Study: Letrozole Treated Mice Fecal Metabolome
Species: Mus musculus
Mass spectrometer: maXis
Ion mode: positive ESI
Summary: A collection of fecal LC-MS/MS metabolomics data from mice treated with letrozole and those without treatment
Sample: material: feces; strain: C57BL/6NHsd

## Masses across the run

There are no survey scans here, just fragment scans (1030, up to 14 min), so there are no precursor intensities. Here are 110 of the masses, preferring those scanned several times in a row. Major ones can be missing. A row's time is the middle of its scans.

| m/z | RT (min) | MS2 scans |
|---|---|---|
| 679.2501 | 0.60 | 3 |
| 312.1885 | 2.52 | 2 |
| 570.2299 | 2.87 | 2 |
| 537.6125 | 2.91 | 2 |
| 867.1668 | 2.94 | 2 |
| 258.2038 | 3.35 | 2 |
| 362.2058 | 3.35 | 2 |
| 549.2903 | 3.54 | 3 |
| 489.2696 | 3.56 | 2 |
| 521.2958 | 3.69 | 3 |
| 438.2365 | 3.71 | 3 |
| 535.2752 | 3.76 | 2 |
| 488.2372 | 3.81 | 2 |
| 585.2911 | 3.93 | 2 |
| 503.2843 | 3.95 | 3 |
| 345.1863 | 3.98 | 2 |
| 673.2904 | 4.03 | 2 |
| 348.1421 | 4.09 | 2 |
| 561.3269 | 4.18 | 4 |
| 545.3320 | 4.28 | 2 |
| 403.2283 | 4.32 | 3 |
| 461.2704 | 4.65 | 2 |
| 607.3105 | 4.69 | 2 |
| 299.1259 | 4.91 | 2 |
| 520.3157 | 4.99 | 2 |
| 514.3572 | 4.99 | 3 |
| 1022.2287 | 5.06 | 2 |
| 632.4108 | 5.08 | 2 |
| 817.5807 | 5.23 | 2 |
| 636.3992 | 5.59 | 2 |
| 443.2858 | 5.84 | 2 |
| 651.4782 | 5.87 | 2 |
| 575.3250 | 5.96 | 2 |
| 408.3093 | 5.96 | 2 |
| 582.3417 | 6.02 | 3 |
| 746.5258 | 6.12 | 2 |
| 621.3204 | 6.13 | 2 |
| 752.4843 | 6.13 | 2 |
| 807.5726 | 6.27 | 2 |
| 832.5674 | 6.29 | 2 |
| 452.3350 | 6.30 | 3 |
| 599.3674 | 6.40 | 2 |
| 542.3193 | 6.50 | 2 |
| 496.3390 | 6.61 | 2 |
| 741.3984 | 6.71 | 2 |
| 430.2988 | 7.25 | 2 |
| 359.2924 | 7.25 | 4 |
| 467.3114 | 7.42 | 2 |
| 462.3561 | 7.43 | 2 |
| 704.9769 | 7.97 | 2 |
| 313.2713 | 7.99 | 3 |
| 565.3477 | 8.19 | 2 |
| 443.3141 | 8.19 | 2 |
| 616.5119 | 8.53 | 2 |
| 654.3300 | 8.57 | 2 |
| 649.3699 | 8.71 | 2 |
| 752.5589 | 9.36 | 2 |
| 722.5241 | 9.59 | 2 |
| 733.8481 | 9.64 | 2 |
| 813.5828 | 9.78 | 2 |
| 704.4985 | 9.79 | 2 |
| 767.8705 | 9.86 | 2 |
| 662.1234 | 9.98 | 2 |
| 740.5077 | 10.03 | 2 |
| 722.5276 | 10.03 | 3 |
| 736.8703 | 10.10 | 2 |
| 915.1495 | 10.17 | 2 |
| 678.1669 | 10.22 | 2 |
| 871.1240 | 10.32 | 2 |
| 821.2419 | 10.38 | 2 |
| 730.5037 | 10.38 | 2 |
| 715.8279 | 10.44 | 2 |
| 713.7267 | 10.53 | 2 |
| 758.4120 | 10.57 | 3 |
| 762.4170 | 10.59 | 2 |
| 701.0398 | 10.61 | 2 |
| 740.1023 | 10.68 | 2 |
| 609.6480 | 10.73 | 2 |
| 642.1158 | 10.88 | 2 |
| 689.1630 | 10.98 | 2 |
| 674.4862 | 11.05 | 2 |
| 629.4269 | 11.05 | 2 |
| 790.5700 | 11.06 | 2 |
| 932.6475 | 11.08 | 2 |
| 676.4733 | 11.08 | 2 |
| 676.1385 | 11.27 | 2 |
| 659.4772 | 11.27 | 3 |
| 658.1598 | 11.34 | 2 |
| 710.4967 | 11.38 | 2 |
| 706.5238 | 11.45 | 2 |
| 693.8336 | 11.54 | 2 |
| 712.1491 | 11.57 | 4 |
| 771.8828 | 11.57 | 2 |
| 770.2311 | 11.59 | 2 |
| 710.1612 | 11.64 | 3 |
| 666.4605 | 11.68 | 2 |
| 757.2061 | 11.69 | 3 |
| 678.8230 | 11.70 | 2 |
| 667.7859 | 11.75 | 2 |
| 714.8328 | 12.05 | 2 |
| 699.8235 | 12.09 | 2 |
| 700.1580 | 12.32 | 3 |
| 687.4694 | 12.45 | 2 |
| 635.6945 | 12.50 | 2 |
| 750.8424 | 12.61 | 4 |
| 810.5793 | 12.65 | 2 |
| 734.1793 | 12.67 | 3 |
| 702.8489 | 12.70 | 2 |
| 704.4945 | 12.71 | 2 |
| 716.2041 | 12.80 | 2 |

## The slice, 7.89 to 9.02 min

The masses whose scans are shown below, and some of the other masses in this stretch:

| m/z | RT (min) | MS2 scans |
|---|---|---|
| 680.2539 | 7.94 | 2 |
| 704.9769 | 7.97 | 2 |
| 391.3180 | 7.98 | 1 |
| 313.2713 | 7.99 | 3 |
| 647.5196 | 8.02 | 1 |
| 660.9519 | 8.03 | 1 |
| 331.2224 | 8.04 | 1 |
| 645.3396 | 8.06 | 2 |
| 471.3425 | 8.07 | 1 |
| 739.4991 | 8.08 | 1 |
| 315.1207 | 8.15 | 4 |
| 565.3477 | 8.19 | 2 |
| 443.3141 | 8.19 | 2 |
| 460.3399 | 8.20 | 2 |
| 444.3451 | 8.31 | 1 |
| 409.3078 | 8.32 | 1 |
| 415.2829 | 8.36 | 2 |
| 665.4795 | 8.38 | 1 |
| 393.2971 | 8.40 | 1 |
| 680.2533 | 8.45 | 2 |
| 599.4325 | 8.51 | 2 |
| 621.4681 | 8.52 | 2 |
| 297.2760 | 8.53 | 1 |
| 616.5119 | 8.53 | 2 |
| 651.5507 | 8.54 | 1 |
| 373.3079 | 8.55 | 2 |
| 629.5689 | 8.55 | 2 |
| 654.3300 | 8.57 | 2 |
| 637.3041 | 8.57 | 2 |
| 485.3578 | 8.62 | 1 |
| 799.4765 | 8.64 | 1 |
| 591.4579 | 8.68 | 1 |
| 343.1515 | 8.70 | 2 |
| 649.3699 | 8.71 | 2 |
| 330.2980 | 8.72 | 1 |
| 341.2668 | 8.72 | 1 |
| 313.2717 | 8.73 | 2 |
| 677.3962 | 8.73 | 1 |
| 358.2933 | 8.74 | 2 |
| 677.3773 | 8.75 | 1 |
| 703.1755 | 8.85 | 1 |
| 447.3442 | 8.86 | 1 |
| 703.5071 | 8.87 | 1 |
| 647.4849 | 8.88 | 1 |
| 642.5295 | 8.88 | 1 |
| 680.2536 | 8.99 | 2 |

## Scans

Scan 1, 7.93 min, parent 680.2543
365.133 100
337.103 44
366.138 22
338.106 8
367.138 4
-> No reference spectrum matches. Tentative formulas, best first: C32H42NO15+ 0.27.

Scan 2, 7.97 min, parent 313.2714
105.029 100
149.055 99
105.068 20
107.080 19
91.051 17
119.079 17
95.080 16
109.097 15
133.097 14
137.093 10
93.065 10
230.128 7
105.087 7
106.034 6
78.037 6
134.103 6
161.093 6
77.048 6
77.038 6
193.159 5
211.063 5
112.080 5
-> Ion formula probably C19H37O3+. This scan alone may not settle the call. Much of the strong signal is not assigned to this ion.

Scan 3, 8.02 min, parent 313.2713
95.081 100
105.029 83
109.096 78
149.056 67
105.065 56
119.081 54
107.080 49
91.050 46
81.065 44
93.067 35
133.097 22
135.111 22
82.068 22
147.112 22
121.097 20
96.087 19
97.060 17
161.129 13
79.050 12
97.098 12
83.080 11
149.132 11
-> Ion formula probably C19H37O3+. This scan alone may not settle the call. Much of the strong signal is not assigned to this ion.

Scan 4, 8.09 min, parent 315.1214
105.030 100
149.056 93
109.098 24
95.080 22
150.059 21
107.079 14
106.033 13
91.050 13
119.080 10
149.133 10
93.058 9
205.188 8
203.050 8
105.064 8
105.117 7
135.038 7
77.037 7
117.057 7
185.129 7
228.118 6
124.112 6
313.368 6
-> The ion is C18H19O5+. Much of the strong signal is not assigned to this ion.

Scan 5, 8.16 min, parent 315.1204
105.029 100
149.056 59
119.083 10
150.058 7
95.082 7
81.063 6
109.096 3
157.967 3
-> Ion formula probably C18H19O5+. This scan alone may not settle the call. Much of the strong signal is not assigned to this ion.

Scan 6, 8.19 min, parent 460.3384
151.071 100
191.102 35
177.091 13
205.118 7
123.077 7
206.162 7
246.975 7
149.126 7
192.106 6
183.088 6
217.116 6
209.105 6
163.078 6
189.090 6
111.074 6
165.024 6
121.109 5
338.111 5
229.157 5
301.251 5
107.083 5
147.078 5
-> The ion is C28H46NO4+. This scan alone may not settle the call. Much of the strong signal is not assigned to this ion.

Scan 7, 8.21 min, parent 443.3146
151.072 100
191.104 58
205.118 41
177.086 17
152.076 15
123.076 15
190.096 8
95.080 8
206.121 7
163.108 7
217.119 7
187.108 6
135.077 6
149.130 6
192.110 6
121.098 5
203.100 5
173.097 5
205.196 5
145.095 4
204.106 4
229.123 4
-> Ion formula probably C28H43O4+. This scan alone may not settle the call. Much of the strong signal is not assigned to this ion.

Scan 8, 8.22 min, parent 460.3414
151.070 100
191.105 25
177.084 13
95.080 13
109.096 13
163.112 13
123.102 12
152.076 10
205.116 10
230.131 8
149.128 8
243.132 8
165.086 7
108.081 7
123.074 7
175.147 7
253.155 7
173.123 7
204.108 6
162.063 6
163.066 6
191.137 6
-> The ion is C28H46NO4+. This scan alone may not settle the call. Much of the strong signal is not assigned to this ion.

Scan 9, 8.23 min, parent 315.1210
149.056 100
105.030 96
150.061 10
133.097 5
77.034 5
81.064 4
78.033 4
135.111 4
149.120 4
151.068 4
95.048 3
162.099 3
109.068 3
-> The ion is C18H19O5+. This scan alone may not settle the call. Much of the strong signal is not assigned to this ion.

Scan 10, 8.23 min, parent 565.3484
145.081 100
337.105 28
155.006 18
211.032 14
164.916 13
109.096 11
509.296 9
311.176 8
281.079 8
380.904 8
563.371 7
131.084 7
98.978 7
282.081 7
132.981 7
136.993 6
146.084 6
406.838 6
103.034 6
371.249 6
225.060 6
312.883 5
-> The ion is C28H54O9P+. Much of the strong signal is not assigned to this ion.

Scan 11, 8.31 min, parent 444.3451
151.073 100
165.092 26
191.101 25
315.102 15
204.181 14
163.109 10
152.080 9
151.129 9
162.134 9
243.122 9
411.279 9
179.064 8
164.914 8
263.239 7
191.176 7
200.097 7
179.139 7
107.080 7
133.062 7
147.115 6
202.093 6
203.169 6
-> The ion is C28H46NO3+. (p = 0.90). Likely class: Prenol lipids.
Assigned peaks:
  147.115 C11H15+
  151.073 C9H11O2+
  163.109 C11H15O+

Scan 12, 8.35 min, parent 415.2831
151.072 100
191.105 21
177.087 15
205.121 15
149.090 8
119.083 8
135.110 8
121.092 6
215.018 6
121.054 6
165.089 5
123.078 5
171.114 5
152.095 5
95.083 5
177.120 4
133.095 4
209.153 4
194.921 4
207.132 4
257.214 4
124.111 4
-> Ion formula probably C26H39O4+. This scan alone may not settle the call. Much of the strong signal is not assigned to this ion.

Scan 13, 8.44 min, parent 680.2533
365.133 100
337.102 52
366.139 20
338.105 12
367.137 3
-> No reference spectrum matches. Tentative formulas, best first: C32H42NO15+ 0.32.

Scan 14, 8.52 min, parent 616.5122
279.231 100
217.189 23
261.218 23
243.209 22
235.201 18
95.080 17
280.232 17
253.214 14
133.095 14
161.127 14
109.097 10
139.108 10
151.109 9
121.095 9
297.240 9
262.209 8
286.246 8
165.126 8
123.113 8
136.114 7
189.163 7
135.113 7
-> Ion formula probably C35H70NO7+. This scan alone may not settle the call.

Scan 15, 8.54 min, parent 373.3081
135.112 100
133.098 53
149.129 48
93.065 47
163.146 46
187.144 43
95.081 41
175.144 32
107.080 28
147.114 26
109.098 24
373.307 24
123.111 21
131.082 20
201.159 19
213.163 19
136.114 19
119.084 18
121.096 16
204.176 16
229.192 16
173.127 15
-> Ion formula probably C25H41O2+. This scan alone may not settle the call. Much of the strong signal is not assigned to this ion.

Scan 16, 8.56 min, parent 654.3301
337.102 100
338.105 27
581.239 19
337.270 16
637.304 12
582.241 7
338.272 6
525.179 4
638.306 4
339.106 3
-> Ion formula probably C33H54NO8P2+.

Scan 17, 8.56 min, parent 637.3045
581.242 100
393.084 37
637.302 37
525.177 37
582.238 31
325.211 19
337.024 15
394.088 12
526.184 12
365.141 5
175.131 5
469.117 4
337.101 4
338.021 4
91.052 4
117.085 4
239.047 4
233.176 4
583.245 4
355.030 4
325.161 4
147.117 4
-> Ion formula probably C33H51O8P2+.

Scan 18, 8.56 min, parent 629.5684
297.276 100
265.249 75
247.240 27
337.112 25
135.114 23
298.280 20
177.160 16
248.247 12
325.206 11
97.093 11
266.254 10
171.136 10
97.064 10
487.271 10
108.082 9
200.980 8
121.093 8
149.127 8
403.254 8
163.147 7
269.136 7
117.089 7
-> The ion is C38H77O6+. This scan alone may not settle the call. (p = 0.97).
Assigned peaks:
  97.064 C6H9O+
  117.089 C6H13O2+
  163.147 C12H19+
  171.136 C10H19O2+
  247.240 C18H31+
  265.249 C18H33O+
  297.276 C19H37O2+

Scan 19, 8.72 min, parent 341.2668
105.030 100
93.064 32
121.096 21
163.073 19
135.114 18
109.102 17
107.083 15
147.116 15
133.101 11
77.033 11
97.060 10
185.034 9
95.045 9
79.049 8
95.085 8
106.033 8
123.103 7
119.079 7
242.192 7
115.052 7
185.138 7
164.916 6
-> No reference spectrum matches. Formula: undetermined. Fragments with one fitting formula: 133.101 C10H13+, 119.079 C4H11N2O2+, 115.052 C9H7+, 95.085 C7H11+.

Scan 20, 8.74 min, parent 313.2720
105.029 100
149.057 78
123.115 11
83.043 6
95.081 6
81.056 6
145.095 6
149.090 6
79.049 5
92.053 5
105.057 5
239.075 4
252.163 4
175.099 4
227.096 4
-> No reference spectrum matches. Formula: undetermined.

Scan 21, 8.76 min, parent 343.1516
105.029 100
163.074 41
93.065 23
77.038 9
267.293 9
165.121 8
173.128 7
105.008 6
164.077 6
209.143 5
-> Tentatively Di(propylene glycol) dibenzoate, CC(COCC(C)OC(=O)c1ccccc1)OC(=O)c1ccccc1 (C20H22O5, [M+H]+). Much of the strong signal is not assigned to this ion.

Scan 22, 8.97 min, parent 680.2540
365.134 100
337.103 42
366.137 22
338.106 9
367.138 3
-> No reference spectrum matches. Tentative formulas, best first: C32H42NO15+ 0.31.

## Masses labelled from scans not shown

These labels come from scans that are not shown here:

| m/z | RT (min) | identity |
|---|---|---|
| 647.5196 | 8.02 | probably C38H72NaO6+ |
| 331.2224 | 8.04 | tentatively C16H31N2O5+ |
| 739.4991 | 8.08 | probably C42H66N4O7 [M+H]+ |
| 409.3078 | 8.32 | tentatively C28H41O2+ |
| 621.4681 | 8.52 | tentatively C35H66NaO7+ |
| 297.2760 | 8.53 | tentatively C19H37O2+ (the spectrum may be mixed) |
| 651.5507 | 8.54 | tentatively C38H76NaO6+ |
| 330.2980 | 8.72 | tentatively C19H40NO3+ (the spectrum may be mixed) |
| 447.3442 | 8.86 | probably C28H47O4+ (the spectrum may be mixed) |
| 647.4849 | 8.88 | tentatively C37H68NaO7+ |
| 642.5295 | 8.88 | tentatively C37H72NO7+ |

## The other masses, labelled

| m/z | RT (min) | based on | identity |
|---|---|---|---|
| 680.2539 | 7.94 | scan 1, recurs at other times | unlabelled (perhaps background, or a peak's tail) |
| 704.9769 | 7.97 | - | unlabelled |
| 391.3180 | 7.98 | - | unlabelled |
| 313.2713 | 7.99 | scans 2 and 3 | tentatively C19H37O3+ (the spectrum may be mixed) |
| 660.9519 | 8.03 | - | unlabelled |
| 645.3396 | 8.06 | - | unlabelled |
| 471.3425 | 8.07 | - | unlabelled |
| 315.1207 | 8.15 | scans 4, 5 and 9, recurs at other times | probably C18H19O5+ (the spectrum may be mixed) (perhaps background, or a peak's tail) |
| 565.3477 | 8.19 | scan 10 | probably C28H54O9P+ (the spectrum may be mixed) |
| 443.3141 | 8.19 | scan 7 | tentatively C28H43O4+ (the spectrum may be mixed) |
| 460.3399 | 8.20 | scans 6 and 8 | probably C28H46NO4+ (the spectrum may be mixed) |
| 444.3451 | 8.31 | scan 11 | C28H46NO3+ |
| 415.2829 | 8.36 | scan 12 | tentatively C26H39O4+ (the spectrum may be mixed) |
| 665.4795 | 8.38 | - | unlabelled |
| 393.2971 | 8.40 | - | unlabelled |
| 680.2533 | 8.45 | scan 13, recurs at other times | unlabelled (perhaps background, or a peak's tail) |
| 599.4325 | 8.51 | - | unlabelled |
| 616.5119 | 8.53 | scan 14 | tentatively C35H70NO7+ |
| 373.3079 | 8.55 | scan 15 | tentatively C25H41O2+ (the spectrum may be mixed) |
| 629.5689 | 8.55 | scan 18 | probably C38H77O6+ |
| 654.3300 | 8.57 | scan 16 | tentatively C33H54NO8P2+ |
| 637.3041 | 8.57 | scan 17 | tentatively C33H51O8P2+ |
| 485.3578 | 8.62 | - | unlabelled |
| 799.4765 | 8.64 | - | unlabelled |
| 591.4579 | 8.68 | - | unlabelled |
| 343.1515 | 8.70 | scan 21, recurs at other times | tentatively Di(propylene glycol) dibenzoate, C20H22O5 [M+H]+ (the spectrum may be mixed), usually a lab contaminant (perhaps background, or a peak's tail) |
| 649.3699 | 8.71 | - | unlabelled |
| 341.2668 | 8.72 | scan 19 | unlabelled |
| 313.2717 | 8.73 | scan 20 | unlabelled |
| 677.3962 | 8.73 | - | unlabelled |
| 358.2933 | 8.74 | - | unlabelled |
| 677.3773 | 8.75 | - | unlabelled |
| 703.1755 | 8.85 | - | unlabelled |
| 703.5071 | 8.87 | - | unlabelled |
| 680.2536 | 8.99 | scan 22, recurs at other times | unlabelled (perhaps background, or a peak's tail) |